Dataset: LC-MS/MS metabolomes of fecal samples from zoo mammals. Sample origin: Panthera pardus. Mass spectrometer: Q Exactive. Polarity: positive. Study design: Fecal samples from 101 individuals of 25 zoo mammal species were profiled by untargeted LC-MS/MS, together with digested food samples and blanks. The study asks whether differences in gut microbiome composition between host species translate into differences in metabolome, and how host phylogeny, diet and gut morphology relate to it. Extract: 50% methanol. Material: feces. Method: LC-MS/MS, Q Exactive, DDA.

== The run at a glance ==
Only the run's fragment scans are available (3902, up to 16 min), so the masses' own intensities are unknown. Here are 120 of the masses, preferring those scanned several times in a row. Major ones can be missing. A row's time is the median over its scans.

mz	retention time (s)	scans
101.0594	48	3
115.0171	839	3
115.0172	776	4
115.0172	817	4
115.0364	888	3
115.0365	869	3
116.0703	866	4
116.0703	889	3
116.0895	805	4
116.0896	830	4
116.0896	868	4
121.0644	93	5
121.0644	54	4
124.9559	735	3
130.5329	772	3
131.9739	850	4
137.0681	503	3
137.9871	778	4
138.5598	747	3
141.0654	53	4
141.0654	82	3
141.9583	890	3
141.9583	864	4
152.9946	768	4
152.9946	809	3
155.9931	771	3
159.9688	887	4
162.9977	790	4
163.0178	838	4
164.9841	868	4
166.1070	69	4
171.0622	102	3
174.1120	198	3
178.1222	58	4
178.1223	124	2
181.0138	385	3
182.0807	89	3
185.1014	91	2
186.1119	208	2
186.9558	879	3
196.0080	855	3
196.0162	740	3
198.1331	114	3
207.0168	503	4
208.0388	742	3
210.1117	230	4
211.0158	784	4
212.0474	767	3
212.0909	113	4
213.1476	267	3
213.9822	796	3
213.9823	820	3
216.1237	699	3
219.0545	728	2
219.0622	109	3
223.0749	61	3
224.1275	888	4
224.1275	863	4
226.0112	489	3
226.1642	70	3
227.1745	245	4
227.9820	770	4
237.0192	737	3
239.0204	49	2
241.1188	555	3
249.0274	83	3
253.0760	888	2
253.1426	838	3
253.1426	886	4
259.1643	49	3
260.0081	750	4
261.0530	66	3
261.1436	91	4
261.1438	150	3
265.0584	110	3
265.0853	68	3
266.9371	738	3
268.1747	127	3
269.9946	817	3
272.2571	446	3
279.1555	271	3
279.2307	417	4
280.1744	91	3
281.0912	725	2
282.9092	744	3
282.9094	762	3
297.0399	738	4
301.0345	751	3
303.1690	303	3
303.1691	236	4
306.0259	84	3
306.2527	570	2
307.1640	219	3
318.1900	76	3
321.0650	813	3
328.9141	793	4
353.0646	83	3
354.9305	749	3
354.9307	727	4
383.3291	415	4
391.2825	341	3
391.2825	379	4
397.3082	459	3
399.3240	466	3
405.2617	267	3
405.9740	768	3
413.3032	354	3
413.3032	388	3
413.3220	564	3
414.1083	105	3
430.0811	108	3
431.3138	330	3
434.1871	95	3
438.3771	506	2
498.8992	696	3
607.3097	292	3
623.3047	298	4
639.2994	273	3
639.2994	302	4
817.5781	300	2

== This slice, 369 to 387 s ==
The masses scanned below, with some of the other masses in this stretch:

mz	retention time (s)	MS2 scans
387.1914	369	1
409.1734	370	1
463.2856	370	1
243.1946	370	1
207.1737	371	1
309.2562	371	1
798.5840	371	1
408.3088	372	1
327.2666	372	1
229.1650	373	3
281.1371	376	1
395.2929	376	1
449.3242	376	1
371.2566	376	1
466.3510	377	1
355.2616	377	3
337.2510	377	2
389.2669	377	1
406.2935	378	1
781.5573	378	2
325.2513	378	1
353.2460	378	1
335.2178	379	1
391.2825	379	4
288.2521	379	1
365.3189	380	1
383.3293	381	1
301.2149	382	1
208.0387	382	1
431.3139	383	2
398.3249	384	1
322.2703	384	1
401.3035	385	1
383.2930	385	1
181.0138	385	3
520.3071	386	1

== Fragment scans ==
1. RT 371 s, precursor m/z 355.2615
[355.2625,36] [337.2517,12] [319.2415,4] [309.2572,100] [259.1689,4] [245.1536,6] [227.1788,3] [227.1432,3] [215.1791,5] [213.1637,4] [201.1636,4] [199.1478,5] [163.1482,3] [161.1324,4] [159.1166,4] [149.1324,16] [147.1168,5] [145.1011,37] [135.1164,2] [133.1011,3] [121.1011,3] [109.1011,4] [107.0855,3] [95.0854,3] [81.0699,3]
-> Composition C24H35O2+; not identified further. Class: Steroids and steroid derivatives. Possibly formed in the source.
Assigned peaks: 145.1011 = C11H13+; 147.1168 = C11H15+; 149.1324 = C11H17+; 159.1166 = C12H15+; 199.1478 = C15H19+; 213.1637 = C16H21+; 215.1791 = C16H23+; 245.1536 = C16H21O2+; 259.1689 = C17H23O2+; 309.2572 = C23H33+; 319.2415 = C24H31+; 337.2517 = C24H33O+; 355.2625 = C24H35O2+ precursor

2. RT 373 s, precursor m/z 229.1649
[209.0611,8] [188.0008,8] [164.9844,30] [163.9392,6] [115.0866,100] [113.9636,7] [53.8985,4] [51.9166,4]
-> Composition C10H21N4O2+; not identified further.
Assigned peaks: 115.0866 = C5H11N2O+

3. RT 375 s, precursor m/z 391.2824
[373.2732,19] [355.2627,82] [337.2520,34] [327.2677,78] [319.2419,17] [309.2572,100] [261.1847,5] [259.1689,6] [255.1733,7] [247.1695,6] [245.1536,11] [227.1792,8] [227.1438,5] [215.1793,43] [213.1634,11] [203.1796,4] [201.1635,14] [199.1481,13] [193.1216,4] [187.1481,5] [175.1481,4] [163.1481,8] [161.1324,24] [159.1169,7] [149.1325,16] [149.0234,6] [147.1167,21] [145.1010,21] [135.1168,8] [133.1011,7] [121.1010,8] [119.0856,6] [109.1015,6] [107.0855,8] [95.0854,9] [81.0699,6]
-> Putatively 12-Ketolithocholic acid (C24H38O4, [M+H]+): CC(CCC(=O)O)C1CCC2C3CCC4CC(O)CCC4(C)C3CC(=O)C12C. Belongs to Lipids and lipid-like molecules > Steroids and steroid derivatives.
Assigned peaks: 95.0854 = C7H11+; 107.0855 = C8H11+; 109.1015 = C8H13+; 119.0856 = C9H11+; 121.1010 = C9H13+; 133.1011 = C10H13+; 135.1168 = C10H15+; 145.1010 = C11H13+; 147.1167 = C11H15+; 149.1325 = C11H17+; 159.1169 = C12H15+; 161.1324 = C12H17+; 163.1481 = C12H19+; 175.1481 = C13H19+; 187.1481 = C14H19+; 199.1481 = C15H19+; 201.1635 = C15H21+; 213.1634 = C16H21+; 215.1793 = C16H23+; 227.1792 = C17H23+; 245.1536 = C16H21O2+; 247.1695 = C16H23O2+; 259.1689 = C17H23O2+; 261.1847 = C17H25O2+; 309.2572 = C23H33+; 319.2419 = C24H31+; 327.2677 = C23H35O+; 337.2520 = C24H33O+; 355.2627 = C24H35O2+; 373.2732 = C24H37O3+

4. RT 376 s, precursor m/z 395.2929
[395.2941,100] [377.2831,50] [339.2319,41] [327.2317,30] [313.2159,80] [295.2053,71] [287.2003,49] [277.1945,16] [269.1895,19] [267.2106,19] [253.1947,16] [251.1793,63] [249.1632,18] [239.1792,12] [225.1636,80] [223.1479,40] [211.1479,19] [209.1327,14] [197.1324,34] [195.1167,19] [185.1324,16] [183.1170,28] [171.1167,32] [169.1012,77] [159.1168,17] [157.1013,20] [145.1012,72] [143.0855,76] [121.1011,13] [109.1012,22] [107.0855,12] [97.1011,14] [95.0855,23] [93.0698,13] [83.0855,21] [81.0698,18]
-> Composition C27H39O2+; not identified further. Class: Steroids and steroid derivatives.
Assigned peaks: 81.0698 = C6H9+; 83.0855 = C6H11+; 93.0698 = C7H9+; 95.0855 = C7H11+; 97.1011 = C7H13+; 107.0855 = C8H11+; 109.1012 = C8H13+; 121.1011 = C9H13+; 143.0855 = C11H11+; 145.1012 = C11H13+; 157.1013 = C12H13+; 159.1168 = C12H15+; 169.1012 = C13H13+; 171.1167 = C13H15+; 183.1170 = C14H15+; 185.1324 = C14H17+; 195.1167 = C15H15+; 197.1324 = C15H17+; 209.1327 = C16H17+; 211.1479 = C16H19+; 223.1479 = C17H19+; 225.1636 = C17H21+; 239.1792 = C18H23+; 249.1632 = C19H21+; 251.1793 = C19H23+; 253.1947 = C19H25+; 267.2106 = C20H27+; 269.1895 = C19H25O+; 277.1945 = C21H25+; 287.2003 = C19H27O2+; 295.2053 = C21H27O+; 313.2159 = C21H29O2+; 327.2317 = C22H31O2+; 339.2319 = C23H31O2+; 377.2831 = C27H37O+; 395.2941 = C27H39O2+ precursor

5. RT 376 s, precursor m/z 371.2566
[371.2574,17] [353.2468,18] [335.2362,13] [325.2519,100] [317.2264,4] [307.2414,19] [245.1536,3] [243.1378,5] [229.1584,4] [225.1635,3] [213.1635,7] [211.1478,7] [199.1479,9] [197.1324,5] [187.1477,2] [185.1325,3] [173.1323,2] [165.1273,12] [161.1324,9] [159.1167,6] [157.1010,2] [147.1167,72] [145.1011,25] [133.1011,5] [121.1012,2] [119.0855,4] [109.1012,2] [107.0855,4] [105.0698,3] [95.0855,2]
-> Composition C24H35O3+; not identified further. Class: Steroids and steroid derivatives. Possibly formed in the source.
Assigned peaks: 119.0855 = C9H11+; 133.1011 = C10H13+; 145.1011 = C11H13+; 147.1167 = C11H15+; 159.1167 = C12H15+; 161.1324 = C12H17+; 165.1273 = C11H17O+; 197.1324 = C15H17+; 199.1479 = C15H19+; 211.1478 = C16H19+; 213.1635 = C16H21+; 243.1378 = C16H19O2+; 307.2414 = C23H31+; 325.2519 = C23H33O+; 335.2362 = C24H31O+; 353.2468 = C24H33O2+; 371.2574 = C24H35O3+ precursor

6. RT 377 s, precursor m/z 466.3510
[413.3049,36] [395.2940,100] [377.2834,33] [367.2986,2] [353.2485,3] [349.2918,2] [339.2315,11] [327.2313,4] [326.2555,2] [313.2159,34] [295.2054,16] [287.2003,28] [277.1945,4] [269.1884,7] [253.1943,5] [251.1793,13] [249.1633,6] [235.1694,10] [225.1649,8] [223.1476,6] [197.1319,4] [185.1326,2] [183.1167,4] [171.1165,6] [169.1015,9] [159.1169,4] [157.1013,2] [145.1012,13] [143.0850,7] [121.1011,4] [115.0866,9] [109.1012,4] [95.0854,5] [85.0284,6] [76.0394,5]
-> Ion C27H48NO5+, likely [M+NH4]+ of C27H44O5; structure open. Class: Steroids and steroid derivatives.
Structure candidates for C27H44O5 [M+NH4]+, most likely first: 3alpha,12alpha-Dihydroxy-7-oxo-5beta-cholestan-26-oic acid, CC(CCCC(C)C1CCC2C3C(=O)CC4CC(O)CCC4(C)C3CC(O)C12C)C(=O)O 15%; CC1(C)CCC(C(C)(O)C2CCC3(O)C4=CCC5CC(O)C(O)CC5(C)C4CCC23C)O1 4%; none of these 81%
Assigned peaks: 85.0284 = C4H5O2+; 95.0854 = C7H11+; 121.1011 = C9H13+; 143.0850 = C11H11+; 145.1012 = C11H13+; 169.1015 = C13H13+; 171.1165 = C13H15+; 183.1167 = C14H15+; 197.1319 = C15H17+; 223.1476 = C17H19+; 235.1694 = C15H23O2+; 249.1633 = C19H21+; 251.1793 = C19H23+; 253.1943 = C19H25+; 377.2834 = C27H37O+; 395.2940 = C27H39O2+; 413.3049 = C27H41O3+

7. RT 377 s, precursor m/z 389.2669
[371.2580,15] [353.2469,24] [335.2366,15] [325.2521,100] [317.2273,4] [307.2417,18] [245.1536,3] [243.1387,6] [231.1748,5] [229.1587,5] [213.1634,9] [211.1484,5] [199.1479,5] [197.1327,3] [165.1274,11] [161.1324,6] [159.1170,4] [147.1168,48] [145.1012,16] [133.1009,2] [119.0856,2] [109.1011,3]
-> Composition C24H37O4+; not identified further. Class: Steroids and steroid derivatives.
Assigned peaks: 145.1012 = C11H13+; 147.1168 = C11H15+; 159.1170 = C12H15+; 161.1324 = C12H17+; 165.1274 = C11H17O+; 199.1479 = C15H19+; 211.1484 = C16H19+; 213.1634 = C16H21+; 229.1587 = C16H21O+; 231.1748 = C16H23O+; 243.1387 = C16H19O2+; 307.2417 = C23H31+; 325.2521 = C23H33O+; 335.2366 = C24H31O+; 353.2469 = C24H33O2+; 371.2580 = C24H35O3+

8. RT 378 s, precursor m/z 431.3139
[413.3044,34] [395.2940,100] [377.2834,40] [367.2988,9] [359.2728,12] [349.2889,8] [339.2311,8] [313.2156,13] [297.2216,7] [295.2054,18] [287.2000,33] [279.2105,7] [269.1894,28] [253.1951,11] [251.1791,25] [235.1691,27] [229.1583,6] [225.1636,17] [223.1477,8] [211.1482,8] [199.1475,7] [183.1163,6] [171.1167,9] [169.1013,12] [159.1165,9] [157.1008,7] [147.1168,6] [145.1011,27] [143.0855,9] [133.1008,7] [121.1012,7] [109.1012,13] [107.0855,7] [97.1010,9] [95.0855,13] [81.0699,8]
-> Level 3: related to the [M+H-2H2O]+ ion of 1beta-Hydroxycholic acid, CC(CCC(=O)O)C1CCC2C3C(O)CC4CC(O)CC(O)C4(C)C3CC(O)C12C, with +C3H6 (+42.0470 Da). (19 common, 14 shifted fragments) Ion formula C27H43O4+. The formula is firmer than the structure.
Assigned peaks: 107.0855 = C8H11+; 121.1012 = C9H13+; 133.1008 = C10H13+; 143.0855 = C11H11+; 145.1011 = C11H13+; 147.1168 = C11H15+; 157.1008 = C12H13+; 159.1165 = C12H15+; 169.1013 = C13H13+; 171.1167 = C13H15+; 183.1163 = C14H15+; 199.1475 = C15H19+; 211.1482 = C16H19+; 223.1477 = C17H19+; 225.1636 = C17H21+; 229.1583 = C16H21O+; 253.1951 = C19H25+; 269.1894 = C19H25O+; 287.2000 = C19H27O2+; 313.2156 = C21H29O2+; 349.2889 = C26H37+; 359.2728 = C27H35+; 377.2834 = C27H37O+; 395.2940 = C27H39O2+; 413.3044 = C27H41O3+

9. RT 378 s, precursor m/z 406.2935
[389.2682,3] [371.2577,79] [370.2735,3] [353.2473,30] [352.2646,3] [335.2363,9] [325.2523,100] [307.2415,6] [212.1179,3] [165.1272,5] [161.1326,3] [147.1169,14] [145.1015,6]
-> Composition C24H40NO4+; not identified further. Class: Steroids and steroid derivatives.
Assigned peaks: 145.1015 = C11H13+; 147.1169 = C11H15+; 165.1272 = C11H17O+; 307.2415 = C23H31+; 325.2523 = C23H33O+; 335.2363 = C24H31O+; 353.2473 = C24H33O2+; 371.2577 = C24H35O3+

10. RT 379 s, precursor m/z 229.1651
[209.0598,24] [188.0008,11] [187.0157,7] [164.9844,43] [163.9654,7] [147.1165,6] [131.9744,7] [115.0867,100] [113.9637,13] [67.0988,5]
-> Composition C10H21N4O2+; not identified further.
Assigned peaks: 115.0867 = C5H11N2O+

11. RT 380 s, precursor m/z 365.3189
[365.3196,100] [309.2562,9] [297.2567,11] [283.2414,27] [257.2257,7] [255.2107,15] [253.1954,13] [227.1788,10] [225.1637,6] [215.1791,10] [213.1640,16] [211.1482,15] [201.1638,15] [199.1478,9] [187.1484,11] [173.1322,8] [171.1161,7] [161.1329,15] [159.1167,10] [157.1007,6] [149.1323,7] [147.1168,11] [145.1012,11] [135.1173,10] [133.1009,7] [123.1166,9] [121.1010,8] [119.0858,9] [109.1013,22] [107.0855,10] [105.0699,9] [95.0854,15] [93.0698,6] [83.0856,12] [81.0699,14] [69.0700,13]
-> Composition C27H41+; not identified further. Class: Steroids and steroid derivatives.
Assigned peaks: 69.0700 = C5H9+; 81.0699 = C6H9+; 83.0856 = C6H11+; 93.0698 = C7H9+; 95.0854 = C7H11+; 105.0699 = C8H9+; 107.0855 = C8H11+; 109.1013 = C8H13+; 119.0858 = C9H11+; 121.1010 = C9H13+; 123.1166 = C9H15+; 133.1009 = C10H13+; 135.1173 = C10H15+; 145.1012 = C11H13+; 147.1168 = C11H15+; 149.1323 = C11H17+; 157.1007 = C12H13+; 159.1167 = C12H15+; 161.1329 = C12H17+; 171.1161 = C13H15+; 173.1322 = C13H17+; 187.1484 = C14H19+; 199.1478 = C15H19+; 201.1638 = C15H21+; 211.1482 = C16H19+; 213.1640 = C16H21+; 215.1791 = C16H23+; 225.1637 = C17H21+; 227.1788 = C17H23+; 253.1954 = C19H25+; 255.2107 = C19H27+; 257.2257 = C19H29+; 283.2414 = C21H31+; 297.2567 = C22H33+; 365.3196 = C27H41+ precursor

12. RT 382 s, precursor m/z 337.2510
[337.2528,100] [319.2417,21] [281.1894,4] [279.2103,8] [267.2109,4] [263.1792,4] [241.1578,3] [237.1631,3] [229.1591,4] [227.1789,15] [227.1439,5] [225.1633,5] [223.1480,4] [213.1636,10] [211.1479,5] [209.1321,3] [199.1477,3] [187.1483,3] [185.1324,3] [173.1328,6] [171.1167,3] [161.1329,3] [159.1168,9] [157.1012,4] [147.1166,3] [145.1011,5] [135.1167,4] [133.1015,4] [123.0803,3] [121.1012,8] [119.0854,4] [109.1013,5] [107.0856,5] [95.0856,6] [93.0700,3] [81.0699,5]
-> Composition C24H33O+; not identified further. Possibly formed in the source.
Assigned peaks: 81.0699 = C6H9+; 93.0700 = C7H9+; 95.0856 = C7H11+; 107.0856 = C8H11+; 109.1013 = C8H13+; 119.0854 = C9H11+; 121.1012 = C9H13+; 123.0803 = C8H11O+; 133.1015 = C10H13+; 135.1167 = C10H15+; 145.1011 = C11H13+; 147.1166 = C11H15+; 157.1012 = C12H13+; 159.1168 = C12H15+; 161.1329 = C12H17+; 171.1167 = C13H15+; 173.1328 = C13H17+; 185.1324 = C14H17+; 187.1483 = C14H19+; 199.1477 = C15H19+; 209.1321 = C16H17+; 211.1479 = C16H19+; 213.1636 = C16H21+; 223.1480 = C17H19+; 225.1633 = C17H21+; 227.1439 = C16H19O+; 227.1789 = C17H23+; 229.1591 = C16H21O+; 237.1631 = C18H21+; 241.1578 = C17H21O+; 263.1792 = C20H23+; 267.2109 = C20H27+; 279.2103 = C21H27+; 281.1894 = C20H25O+; 319.2417 = C24H31+; 337.2528 = C24H33O+ precursor

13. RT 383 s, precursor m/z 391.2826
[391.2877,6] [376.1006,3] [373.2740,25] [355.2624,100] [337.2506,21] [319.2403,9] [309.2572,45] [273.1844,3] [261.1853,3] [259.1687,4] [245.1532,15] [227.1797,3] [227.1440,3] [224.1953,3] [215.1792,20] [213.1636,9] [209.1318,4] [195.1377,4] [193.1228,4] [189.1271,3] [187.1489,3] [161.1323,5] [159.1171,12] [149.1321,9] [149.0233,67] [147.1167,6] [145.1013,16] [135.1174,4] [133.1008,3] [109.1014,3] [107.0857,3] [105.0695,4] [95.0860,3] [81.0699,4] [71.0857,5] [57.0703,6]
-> Putatively 12-Ketolithocholic acid (C24H38O4, [M+H]+): CC(CCC(=O)O)C1CCC2C3CCC4CC(O)CCC4(C)C3CC(=O)C12C. (Steroids and steroid derivatives).
Assigned peaks: 81.0699 = C6H9+; 95.0860 = C7H11+; 105.0695 = C8H9+; 107.0857 = C8H11+; 109.1014 = C8H13+; 133.1008 = C10H13+; 145.1013 = C11H13+; 147.1167 = C11H15+; 149.0233 = C8H5O3+; 149.1321 = C11H17+; 159.1171 = C12H15+; 161.1323 = C12H17+; 193.1228 = C12H17O2+; 209.1318 = C16H17+; 213.1636 = C16H21+; 215.1792 = C16H23+; 227.1797 = C17H23+; 245.1532 = C16H21O2+; 259.1687 = C17H23O2+; 261.1853 = C17H25O2+; 273.1844 = C18H25O2+; 309.2572 = C23H33+; 355.2624 = C24H35O2+; 373.2740 = C24H37O3+; 391.2877 = C24H39O4+ precursor

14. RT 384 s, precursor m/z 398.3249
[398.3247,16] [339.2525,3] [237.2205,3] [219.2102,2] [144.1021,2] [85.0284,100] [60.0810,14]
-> Composition C23H44NO4+; not identified further. Class: Fatty Acyls.
Assigned peaks: 60.0810 = C3H10N+; 85.0284 = C4H5O2+; 398.3247 = C23H44NO4+ precursor

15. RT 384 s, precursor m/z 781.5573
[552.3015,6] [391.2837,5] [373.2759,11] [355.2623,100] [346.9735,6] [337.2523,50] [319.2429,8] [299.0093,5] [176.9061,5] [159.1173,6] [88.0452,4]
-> Composition C48H77O8+; not identified further. Class: Steroids and steroid derivatives.
Assigned peaks: 159.1173 = C12H15+; 319.2429 = C24H31+; 337.2523 = C24H33O+; 355.2623 = C24H35O2+; 391.2837 = C24H39O4+

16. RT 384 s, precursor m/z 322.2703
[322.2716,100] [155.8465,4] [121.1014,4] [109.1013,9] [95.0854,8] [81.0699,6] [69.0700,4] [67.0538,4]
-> Composition C18H37NNaO2+; not identified further. This ion alone may not settle the call.
Assigned peaks: 67.0538 = C5H7+; 69.0700 = C5H9+; 81.0699 = C6H9+; 95.0854 = C7H11+; 109.1013 = C8H13+; 121.1014 = C9H13+; 322.2716 = C18H37NNaO2+ precursor

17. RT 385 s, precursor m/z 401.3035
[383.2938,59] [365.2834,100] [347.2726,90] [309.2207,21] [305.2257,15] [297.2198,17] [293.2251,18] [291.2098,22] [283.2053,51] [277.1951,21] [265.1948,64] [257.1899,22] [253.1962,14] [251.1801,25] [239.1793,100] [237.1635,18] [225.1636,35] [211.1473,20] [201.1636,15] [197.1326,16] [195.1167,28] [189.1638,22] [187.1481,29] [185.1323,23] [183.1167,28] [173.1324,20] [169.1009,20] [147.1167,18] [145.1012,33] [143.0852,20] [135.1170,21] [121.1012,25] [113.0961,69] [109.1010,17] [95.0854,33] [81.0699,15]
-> Composition C26H41O3+; not identified further. Class: Steroids and steroid derivatives.
Structure candidates, most likely first: Inecalcitol, CC(CC#CC(C)(C)O)C1CCC2C(=CC=C3CC(O)CC(O)C3)CCCC21C as [M+H]+ 16%; CCC(=O)CCC(C)C1CCC2C3C(=O)CC4CC(O)CCC4(C)C3CC(O)C12C as [M+H-H2O]+ (in silico) 9%; none of these 75%
Assigned peaks: 81.0699 = C6H9+; 95.0854 = C7H11+; 109.1010 = C8H13+; 113.0961 = C7H13O+; 121.1012 = C9H13+; 135.1170 = C10H15+; 143.0852 = C11H11+; 145.1012 = C11H13+; 147.1167 = C11H15+; 169.1009 = C13H13+; 173.1324 = C13H17+; 183.1167 = C14H15+; 185.1323 = C14H17+; 187.1481 = C14H19+; 189.1638 = C14H21+; 195.1167 = C15H15+; 197.1326 = C15H17+; 201.1636 = C15H21+; 211.1473 = C16H19+; 225.1636 = C17H21+; 239.1793 = C18H23+; 257.1899 = C18H25O+; 283.2053 = C20H27O+; 305.2257 = C23H29+; 347.2726 = C26H35+; 365.2834 = C26H37O+; 383.2938 = C26H39O2+

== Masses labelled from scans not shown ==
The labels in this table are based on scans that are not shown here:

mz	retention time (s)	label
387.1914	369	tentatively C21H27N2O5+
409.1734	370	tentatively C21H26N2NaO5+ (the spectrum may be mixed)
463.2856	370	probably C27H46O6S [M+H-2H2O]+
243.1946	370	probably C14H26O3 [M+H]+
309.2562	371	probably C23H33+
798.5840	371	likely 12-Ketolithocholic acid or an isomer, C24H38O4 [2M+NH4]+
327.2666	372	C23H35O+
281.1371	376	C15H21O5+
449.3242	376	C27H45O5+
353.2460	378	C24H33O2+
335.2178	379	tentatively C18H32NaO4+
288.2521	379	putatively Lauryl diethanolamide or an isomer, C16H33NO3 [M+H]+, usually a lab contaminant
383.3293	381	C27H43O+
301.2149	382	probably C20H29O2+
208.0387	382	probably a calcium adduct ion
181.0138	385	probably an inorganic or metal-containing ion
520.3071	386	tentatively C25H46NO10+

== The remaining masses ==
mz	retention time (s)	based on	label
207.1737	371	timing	probably [M+H-2H2O]+ of the molecule that gives 243.1946 (C14H26O3)
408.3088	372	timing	probably [M+NH4]+ of the molecule that gives 798.5840 (likely 12-Ketolithocholic acid or an isomer)
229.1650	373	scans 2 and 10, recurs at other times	C10H21N4O2+ (perhaps background, or a peak's tail)
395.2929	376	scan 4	C27H39O2+
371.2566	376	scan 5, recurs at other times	C24H35O3+ (perhaps background, or a peak's tail)
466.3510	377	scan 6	probably C27H44O5 [M+NH4]+
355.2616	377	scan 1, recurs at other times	C24H35O2+ (perhaps background, or a peak's tail)
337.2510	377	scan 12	C24H33O+
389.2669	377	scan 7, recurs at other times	C24H37O4+ (perhaps background, or a peak's tail)
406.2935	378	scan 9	C24H40NO4+
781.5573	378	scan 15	C48H77O8+
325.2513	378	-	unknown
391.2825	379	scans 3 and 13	putatively 12-Ketolithocholic acid, C24H38O4 [M+H]+
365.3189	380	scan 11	C27H41+
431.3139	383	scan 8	C27H43O4+
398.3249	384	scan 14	C23H44NO4+
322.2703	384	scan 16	probably C18H37NNaO2+
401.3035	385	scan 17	C26H41O3+
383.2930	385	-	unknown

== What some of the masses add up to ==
- At 370 s, 2 masses probably come from one molecule, C14H26O3: 243.1946 [M+H]+ and 207.1737 [M+H-2H2O]+.
- At 371 s, 2 masses probably come from one molecule, likely 12-Ketolithocholic acid or an isomer (C24H38O4): 798.5840 [2M+NH4]+ and 408.3088 [M+NH4]+.